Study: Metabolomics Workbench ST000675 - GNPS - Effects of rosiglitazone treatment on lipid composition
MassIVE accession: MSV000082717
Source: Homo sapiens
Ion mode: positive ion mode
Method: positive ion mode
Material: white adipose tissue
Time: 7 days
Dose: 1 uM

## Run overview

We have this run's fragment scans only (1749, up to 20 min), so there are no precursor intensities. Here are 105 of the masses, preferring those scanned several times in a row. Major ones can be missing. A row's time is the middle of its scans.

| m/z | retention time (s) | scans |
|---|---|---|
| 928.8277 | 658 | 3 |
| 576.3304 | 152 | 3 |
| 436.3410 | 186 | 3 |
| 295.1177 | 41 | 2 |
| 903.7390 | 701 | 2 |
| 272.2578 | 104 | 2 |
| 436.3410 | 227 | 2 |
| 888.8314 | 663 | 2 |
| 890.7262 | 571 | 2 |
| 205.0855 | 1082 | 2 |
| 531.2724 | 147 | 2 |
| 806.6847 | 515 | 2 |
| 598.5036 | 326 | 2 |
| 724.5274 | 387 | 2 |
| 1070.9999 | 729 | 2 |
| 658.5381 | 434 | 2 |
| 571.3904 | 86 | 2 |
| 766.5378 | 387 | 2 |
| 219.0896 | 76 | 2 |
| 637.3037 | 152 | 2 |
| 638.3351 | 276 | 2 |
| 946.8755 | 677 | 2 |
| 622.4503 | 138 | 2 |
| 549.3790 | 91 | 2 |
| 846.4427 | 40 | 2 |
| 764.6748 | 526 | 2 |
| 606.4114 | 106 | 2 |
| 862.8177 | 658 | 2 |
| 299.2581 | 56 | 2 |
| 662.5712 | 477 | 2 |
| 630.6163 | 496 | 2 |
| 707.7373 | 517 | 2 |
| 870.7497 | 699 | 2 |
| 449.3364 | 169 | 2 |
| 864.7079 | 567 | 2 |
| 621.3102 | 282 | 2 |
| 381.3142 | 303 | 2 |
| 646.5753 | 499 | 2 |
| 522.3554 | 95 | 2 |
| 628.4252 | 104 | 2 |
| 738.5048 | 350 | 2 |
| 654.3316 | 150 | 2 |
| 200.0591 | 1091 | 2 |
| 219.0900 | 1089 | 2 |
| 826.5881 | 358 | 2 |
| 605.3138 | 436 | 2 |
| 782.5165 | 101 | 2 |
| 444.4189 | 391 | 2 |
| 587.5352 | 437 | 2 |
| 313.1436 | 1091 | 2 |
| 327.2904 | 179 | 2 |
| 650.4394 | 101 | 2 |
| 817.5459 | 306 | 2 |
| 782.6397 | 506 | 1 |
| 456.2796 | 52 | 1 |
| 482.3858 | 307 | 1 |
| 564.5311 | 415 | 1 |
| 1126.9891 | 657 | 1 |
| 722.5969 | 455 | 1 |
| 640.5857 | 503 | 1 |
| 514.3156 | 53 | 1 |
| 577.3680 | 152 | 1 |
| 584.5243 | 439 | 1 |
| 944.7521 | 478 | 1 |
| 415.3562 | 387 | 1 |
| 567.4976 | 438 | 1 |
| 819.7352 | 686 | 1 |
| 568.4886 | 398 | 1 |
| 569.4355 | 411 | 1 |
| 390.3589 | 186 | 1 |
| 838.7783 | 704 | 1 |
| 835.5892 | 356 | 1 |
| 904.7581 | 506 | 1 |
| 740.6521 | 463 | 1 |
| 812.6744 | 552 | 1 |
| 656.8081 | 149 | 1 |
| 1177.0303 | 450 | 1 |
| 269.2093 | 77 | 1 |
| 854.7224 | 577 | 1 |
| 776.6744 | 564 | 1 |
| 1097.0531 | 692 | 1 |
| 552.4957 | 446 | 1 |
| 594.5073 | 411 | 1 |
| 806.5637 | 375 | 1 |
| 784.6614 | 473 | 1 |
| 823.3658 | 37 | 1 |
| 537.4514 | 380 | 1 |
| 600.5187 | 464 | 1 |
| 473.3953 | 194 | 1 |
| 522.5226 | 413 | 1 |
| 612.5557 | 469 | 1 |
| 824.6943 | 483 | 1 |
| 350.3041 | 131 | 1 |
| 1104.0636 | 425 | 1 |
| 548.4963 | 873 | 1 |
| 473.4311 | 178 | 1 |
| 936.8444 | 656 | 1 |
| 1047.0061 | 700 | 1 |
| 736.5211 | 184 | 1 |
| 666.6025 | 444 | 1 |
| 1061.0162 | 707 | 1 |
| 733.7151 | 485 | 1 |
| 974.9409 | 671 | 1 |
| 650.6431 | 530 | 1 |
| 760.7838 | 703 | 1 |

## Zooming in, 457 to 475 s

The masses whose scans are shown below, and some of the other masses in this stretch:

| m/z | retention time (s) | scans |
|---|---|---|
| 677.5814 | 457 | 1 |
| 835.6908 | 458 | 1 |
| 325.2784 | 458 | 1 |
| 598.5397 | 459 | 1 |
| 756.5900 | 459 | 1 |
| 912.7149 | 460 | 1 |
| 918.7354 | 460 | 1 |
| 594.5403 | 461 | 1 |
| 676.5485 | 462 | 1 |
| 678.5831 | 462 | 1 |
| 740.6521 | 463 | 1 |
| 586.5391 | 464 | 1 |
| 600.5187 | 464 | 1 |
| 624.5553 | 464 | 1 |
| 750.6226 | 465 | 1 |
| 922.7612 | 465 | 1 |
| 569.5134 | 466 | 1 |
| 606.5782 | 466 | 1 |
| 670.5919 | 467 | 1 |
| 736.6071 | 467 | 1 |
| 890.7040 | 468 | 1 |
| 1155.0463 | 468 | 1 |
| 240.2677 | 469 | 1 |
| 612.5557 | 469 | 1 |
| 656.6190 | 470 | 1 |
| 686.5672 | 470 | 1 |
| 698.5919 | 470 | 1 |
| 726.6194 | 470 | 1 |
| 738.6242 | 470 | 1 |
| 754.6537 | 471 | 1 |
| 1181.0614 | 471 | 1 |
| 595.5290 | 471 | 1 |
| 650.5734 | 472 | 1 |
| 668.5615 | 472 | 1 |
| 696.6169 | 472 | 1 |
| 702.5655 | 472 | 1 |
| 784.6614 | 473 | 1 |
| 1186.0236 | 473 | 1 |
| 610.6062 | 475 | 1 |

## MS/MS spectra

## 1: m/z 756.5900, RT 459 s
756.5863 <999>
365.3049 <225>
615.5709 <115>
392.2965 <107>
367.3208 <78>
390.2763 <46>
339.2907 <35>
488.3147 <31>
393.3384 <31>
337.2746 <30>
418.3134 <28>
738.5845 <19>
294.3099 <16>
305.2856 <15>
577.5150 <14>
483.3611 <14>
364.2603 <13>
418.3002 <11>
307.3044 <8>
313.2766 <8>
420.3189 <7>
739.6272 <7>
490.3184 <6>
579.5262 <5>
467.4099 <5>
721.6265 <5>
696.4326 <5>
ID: [M+H]+ of PE O-38:3, C43H82NO7P.
Peak assignments: 305.2856 C21H37O+; 337.2746 C21H37O3+; 339.2907 C21H39O3+; 364.2603 C18H39NO4P+; 365.3049 C23H41O3+; 367.3208 C23H43O3+; 392.2965 C27H38NO+; 483.3611 C28H52O4P+; 488.3147 C25H47NO6P+; 577.5150 C37H69O4+; 615.5709 C41H75O3+; 738.5845 C43H81NO6P+; 756.5863 precursor

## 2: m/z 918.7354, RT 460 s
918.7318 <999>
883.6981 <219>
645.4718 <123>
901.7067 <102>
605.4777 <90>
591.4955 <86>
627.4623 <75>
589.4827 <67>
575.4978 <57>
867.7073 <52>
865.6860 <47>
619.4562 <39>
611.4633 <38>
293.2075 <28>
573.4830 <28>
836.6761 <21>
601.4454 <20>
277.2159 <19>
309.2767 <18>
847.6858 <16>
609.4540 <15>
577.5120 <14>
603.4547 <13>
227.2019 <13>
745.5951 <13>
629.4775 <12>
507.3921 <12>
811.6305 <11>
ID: Best ion formula, uncertain: C55H100NO9+.
Peak assignments: 227.2019 C14H27O2+; 277.2159 C18H29O2+; 309.2767 C20H37O2+; 589.4827 C37H65O5+; 591.4955 C37H67O5+; 601.4454 C37H61O6+; 605.4777 C37H65O6+; 619.4562 C37H63O7+; 629.4775 C39H65O6+; 645.4718 C39H65O7+; 745.5951 C46H81O7+; 836.6761 C53H90NO6+; 847.6858 C55H91O6+; 865.6860 C55H93O7+; 883.6981 C55H95O8+; 901.7067 C55H97O9+; 918.7318 precursor

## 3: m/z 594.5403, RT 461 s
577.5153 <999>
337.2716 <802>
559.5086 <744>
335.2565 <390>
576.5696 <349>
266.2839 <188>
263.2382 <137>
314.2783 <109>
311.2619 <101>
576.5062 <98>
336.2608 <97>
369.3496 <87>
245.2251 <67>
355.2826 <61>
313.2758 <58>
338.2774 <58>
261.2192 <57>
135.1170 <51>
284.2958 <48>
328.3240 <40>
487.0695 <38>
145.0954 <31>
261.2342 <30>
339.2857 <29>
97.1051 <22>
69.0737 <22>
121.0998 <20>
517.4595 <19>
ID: Likely formula C37H68O4 ([M+NH4]+, ion C37H72NO4+). Class: Glycerolipids.
Peak assignments: 135.1170 C10H15+; 245.2251 C18H29+; 263.2382 C18H31O+; 266.2839 C18H36N+; 284.2958 C18H38NO+; 311.2619 C22H33N+•; 337.2716 C21H37O3+; 355.2826 C21H39O4+; 559.5086 C37H67O3+; 577.5153 C37H69O4+

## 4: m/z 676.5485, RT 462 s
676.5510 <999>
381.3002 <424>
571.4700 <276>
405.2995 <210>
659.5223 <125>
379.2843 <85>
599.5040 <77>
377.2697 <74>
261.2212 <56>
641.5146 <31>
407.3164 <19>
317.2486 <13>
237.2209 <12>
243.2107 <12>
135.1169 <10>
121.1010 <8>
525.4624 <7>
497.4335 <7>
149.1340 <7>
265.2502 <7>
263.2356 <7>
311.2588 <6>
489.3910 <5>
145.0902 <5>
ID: Likely formula C41H70O6 ([M+NH4]+, ion C41H74NO6+). Class: Glycerolipids.
Peak assignments: 261.2212 C18H29O+; 377.2697 C23H37O4+; 379.2843 C23H39O4+; 381.3002 C23H41O4+; 405.2995 C25H41O4+; 407.3164 C25H43O4+; 571.4700 C37H63O4+; 599.5040 C39H67O4+; 641.5146 C41H69O5+; 659.5223 C41H71O6+; 676.5510 precursor

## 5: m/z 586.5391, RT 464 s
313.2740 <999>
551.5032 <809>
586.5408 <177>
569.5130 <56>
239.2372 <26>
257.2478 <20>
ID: The fragments point to diacylglycerol: DG 16:0_16:0, C35H68O5, [M+NH4]+. Branching and the place of the chain on the backbone are not determined.
Peak assignments: 313.2740 C19H37O3+; 551.5032 C35H67O4+; 569.5130 C35H69O5+; 586.5408 precursor

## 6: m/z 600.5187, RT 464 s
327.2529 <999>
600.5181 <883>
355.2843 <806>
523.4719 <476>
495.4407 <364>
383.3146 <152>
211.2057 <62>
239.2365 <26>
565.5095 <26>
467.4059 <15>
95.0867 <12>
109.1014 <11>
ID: Likely formula C35H66O6 ([M+NH4]+, ion C35H70NO6+). Class: Glycerolipids.
Peak assignments: 211.2057 C14H27O+; 327.2529 C19H35O4+; 355.2843 C21H39O4+; 383.3146 C23H43O4+; 495.4407 C31H59O4+; 523.4719 C33H63O4+; 600.5181 precursor

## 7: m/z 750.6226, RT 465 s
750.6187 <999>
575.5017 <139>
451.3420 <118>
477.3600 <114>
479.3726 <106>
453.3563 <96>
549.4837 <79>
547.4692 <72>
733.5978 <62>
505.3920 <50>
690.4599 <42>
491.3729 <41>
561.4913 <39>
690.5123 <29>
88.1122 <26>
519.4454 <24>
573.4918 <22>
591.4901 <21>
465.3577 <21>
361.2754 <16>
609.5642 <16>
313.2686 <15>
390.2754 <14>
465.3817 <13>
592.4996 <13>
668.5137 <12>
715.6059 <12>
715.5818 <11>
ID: Best ion formula, uncertain: C45H84NO7+.
Peak assignments: 88.1122 C5H14N+; 361.2754 C23H37O3+; 451.3420 C27H47O5+; 453.3563 C27H49O5+; 465.3577 C28H49O5+; 477.3600 C29H49O5+; 479.3726 C29H51O5+; 491.3729 C30H51O5+; 505.3920 C31H53O5+; 547.4692 C35H63O4+; 549.4837 C35H65O4+; 561.4913 C36H65O4+; 573.4918 C37H65O4+; 575.5017 C37H67O4+; 609.5642 C42H73O2+; 715.5818 C45H79O6+; 733.5978 C45H81O7+; 750.6187 precursor

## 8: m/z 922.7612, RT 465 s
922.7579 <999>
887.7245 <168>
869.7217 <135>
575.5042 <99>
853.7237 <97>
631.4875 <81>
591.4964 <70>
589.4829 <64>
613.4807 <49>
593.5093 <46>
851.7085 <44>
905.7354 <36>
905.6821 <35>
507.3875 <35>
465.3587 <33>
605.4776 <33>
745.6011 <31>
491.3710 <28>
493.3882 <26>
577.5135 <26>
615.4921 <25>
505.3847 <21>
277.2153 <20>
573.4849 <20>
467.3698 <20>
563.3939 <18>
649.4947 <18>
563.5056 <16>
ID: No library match. Formula: undetermined. Neutral losses: NH3 to 905.7354, H2O + NH3 to 887.7245.

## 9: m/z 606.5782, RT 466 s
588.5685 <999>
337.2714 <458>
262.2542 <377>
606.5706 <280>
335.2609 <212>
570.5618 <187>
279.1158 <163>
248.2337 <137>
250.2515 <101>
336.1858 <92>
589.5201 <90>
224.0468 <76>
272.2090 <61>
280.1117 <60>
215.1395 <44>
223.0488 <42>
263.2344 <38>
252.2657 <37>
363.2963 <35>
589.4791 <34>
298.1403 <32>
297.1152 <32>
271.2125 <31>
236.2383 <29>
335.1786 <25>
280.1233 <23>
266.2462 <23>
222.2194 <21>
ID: Tentatively the lipid Cer 39:2;O2 (C39H75NO3, [M+H]+).
Peak assignments: 250.2515 C17H32N+; 262.2542 C18H32N+; 337.2714 C21H37O3+; 570.5618 C39H72NO+; 588.5685 C39H74NO2+

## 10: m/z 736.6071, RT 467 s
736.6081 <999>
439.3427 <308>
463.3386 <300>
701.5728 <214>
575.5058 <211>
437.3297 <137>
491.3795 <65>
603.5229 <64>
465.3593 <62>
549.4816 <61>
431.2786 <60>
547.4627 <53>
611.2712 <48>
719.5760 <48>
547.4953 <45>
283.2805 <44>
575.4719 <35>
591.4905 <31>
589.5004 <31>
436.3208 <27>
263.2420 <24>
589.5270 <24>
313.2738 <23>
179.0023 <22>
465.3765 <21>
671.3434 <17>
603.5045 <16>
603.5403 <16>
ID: Best ion formula, uncertain: C44H82NO7+.
Peak assignments: 313.2738 C19H37O3+; 439.3427 C26H47O5+; 463.3386 C28H47O5+; 465.3593 C28H49O5+; 465.3765 C25H53O7+; 547.4627 C34H61NO4+•; 547.4953 C32H67O6+; 575.5058 C37H67O4+; 701.5728 C44H77O6+; 736.6081 precursor

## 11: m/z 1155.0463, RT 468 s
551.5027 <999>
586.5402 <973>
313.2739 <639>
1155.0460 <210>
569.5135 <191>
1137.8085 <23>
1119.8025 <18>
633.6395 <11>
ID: Comes out with scan 5, and the two masses fit one molecule, C35H68O5, as [M+NH4]+ there and [2M+NH4]+ here. So this ion is probably C70H140NO10+.

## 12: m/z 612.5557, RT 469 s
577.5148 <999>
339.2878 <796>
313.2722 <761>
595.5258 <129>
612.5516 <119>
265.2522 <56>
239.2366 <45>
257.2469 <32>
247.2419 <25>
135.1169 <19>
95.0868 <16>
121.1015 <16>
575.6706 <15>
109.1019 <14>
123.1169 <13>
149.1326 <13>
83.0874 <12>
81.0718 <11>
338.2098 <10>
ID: [M+NH4]+ of DG 16:0_18:1, C37H70O5 (rule-based lipid annotation).
Peak assignments: 239.2366 C16H31O+; 265.2522 C18H33O+; 313.2722 C19H37O3+; 339.2878 C21H39O3+; 577.5148 C37H69O4+; 595.5258 C37H71O5+; 612.5516 precursor

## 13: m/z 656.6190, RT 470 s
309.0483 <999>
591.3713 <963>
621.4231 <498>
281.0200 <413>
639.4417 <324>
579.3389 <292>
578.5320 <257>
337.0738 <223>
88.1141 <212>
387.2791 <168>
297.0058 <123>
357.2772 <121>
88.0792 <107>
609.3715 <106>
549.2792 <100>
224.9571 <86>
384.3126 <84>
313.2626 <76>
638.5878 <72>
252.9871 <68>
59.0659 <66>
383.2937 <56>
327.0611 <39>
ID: Best ion formula, uncertain: C40H82NO5+. This scan alone may not settle the call.

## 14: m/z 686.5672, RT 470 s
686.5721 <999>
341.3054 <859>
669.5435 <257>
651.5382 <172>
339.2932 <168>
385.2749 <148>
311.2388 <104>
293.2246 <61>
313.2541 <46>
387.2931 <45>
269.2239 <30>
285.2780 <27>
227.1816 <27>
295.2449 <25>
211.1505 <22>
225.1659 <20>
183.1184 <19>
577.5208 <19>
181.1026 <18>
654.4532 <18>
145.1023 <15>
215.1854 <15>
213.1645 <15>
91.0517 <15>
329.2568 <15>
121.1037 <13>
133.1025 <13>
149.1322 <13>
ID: Level 3: DG 18:0_22:6 | C43H72O5 | [M+NH4]+.
Peak assignments: 293.2246 C22H29+; 311.2388 C22H31O+; 313.2541 C22H33O+; 339.2932 C24H37N+•; 341.3054 C21H41O3+; 385.2749 C25H37O3+; 651.5382 C43H71O4+; 669.5435 C43H73O5+; 686.5721 precursor

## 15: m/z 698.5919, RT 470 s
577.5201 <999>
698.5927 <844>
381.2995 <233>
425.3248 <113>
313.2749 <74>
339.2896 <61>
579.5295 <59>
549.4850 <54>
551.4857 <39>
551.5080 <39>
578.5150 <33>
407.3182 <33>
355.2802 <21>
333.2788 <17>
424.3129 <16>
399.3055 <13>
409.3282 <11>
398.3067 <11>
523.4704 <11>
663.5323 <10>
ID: Best ion formula, uncertain: C41H80NO7+.
Peak assignments: 313.2749 C19H37O3+; 339.2896 C21H39O3+; 381.2995 C23H41O4+; 425.3248 C25H45O5+; 549.4850 C35H65O4+; 577.5201 C37H69O4+; 698.5927 precursor

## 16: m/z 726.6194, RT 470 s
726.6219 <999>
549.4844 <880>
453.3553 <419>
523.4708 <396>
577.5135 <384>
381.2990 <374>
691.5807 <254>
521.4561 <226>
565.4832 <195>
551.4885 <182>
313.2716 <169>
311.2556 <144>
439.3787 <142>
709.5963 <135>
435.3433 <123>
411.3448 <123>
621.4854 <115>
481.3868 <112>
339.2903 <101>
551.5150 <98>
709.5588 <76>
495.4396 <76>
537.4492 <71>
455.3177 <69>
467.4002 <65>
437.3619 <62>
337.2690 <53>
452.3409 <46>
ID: Best ion formula, uncertain: C43H84NO7+.
Peak assignments: 313.2716 C19H37O3+; 339.2903 C21H39O3+; 381.2990 C23H41O4+; 411.3448 C25H47O4+; 437.3619 C27H49O4+; 439.3787 C27H51O4+; 453.3553 C27H49O5+; 481.3868 C29H53O5+; 495.4396 C31H59O4+; 521.4561 C33H61O4+; 523.4708 C33H63O4+; 537.4492 C33H61O5+; 549.4844 C35H65O4+; 565.4832 C35H65O5+; 709.5963 C43H81O7+; 726.6219 precursor

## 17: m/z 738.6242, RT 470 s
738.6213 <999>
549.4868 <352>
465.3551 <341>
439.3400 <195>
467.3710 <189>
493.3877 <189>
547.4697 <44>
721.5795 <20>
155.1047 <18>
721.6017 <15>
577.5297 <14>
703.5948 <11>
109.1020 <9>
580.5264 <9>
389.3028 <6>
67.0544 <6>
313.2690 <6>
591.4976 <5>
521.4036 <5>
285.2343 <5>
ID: Best ion formula, uncertain: C44H84NO7+.
Peak assignments: 439.3400 C26H47O5+; 465.3551 C28H49O5+; 467.3710 C28H51O5+; 493.3877 C30H53O5+; 547.4697 C35H63O4+; 549.4868 C35H65O4+; 721.6017 C44H81O7+; 738.6213 precursor

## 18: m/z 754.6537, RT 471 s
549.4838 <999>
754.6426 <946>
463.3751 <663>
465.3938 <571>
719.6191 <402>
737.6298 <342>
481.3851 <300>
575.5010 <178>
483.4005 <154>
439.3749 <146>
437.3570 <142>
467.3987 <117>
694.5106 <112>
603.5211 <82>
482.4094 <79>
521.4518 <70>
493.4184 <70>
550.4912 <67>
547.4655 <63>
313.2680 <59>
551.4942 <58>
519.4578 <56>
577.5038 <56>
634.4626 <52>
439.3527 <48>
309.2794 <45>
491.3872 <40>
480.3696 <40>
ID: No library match. Formula: undetermined. Neutral losses: NH3 to 737.6298, H2O + NH3 to 719.6191.

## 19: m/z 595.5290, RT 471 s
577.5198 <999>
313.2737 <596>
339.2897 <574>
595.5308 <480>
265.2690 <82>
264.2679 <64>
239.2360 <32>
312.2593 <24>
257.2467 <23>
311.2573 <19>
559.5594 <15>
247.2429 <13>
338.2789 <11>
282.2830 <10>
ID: Elutes with scan 12, and together they fit one molecule, C37H70O5, as [M+NH4]+ there and [M+H]+ here. The ion is then C37H71O5+.
Peak assignments: 313.2737 C19H37O3+; 339.2897 C21H39O3+; 577.5198 C37H69O4+; 595.5308 precursor

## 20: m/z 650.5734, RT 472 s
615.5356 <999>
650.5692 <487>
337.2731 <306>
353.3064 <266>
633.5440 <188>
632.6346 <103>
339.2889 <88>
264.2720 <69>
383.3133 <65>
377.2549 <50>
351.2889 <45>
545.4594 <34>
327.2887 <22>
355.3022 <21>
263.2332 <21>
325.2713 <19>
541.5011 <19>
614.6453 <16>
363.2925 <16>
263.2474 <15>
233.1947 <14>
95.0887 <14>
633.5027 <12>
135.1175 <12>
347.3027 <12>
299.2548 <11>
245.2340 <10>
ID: Likely formula C40H72O5 ([M+NH4]+, ion C40H76NO5+). Class: Glycerolipids.
Peak assignments: 337.2731 C21H37O3+; 339.2889 C21H39O3+; 351.2889 C22H39O3+; 353.3064 C22H41O3+; 383.3133 C23H43O4+; 615.5356 C40H71O4+; 633.5440 C40H73O5+; 650.5692 precursor

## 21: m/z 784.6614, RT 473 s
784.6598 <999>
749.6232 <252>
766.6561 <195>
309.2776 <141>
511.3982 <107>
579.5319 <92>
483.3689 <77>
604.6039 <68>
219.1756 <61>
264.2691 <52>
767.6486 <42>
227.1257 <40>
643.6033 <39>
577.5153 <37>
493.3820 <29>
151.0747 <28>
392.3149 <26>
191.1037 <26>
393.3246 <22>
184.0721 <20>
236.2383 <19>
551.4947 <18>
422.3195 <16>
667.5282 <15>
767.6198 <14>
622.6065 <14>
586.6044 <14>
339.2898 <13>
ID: Ion formula C46H90NO8+; adduct and structure open.
Peak assignments: 151.0747 C9H11O2+; 219.1756 C15H23O+; 236.2383 C16H30N+; 264.2691 C18H34N+; 309.2776 C20H37O2+; 339.2898 C21H39O3+; 392.3149 C24H42NO3+; 483.3689 C28H51O6+; 511.3982 C30H55O6+; 577.5153 C37H69O4+; 579.5319 C37H71O4+; 604.6039 C40H78NO2+; 643.6033 C43H79O3+; 766.6561 C46H88NO7+; 784.6598 precursor

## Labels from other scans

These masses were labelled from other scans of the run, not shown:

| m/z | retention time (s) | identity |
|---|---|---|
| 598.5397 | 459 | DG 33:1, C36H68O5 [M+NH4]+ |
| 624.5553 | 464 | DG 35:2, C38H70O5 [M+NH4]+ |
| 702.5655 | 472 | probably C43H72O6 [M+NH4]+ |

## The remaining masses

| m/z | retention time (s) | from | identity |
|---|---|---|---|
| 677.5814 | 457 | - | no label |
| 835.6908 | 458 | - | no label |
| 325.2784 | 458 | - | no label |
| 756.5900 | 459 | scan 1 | PE O-38:3, C43H82NO7P [M+H]+ |
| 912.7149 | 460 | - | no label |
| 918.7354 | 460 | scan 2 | tentatively C55H100NO9+ |
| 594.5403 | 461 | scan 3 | probably C37H68O4 [M+NH4]+ |
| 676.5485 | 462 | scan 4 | probably C41H70O6 [M+NH4]+ |
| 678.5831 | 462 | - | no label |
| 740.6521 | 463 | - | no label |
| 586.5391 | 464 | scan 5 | DG 16:0_16:0, C35H68O5 [M+NH4]+ |
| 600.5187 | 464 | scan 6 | probably C35H66O6 [M+NH4]+ |
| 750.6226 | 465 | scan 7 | tentatively C45H84NO7+ |
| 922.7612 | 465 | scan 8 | no label |
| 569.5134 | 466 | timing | probably [M+H]+ of the molecule that gives 586.5391 (DG 16:0_16:0) |
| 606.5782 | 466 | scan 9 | tentatively Cer 39:2;O2, C39H75NO3 [M+H]+ |
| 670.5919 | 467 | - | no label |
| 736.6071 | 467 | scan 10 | tentatively C44H82NO7+ |
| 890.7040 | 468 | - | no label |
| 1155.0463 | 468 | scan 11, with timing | probably [2M+NH4]+ of the molecule that gives 586.5391 (DG 16:0_16:0) |
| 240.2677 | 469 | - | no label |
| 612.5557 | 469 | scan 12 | DG 16:0_18:1, C37H70O5 [M+NH4]+ |
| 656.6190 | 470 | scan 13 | tentatively C40H82NO5+ |
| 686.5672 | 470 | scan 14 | DG 18:0_22:6, C43H72O5 [M+NH4]+ |
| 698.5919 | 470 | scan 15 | tentatively C41H80NO7+ |
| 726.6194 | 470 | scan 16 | tentatively C43H84NO7+ |
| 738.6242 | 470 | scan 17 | tentatively C44H84NO7+ |
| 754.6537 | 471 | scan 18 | no label |
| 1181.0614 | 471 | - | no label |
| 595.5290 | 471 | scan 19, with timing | probably [M+H]+ of the molecule that gives 612.5557 (DG 16:0_18:1) |
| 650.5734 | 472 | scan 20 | probably C40H72O5 [M+NH4]+ |
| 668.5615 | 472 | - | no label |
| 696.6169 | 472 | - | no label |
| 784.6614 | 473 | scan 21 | C46H90NO8+ |
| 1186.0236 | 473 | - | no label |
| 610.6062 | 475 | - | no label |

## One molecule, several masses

- At 464 s, 3 masses probably come from one molecule, DG 16:0_16:0 (C35H68O5): 586.5391 [M+NH4]+, 569.5134 [M+H]+ and 1155.0463 [2M+NH4]+.
- At 469 s, 2 masses probably come from one molecule, DG 16:0_18:1 (C37H70O5): 612.5557 [M+NH4]+ and 595.5290 [M+H]+.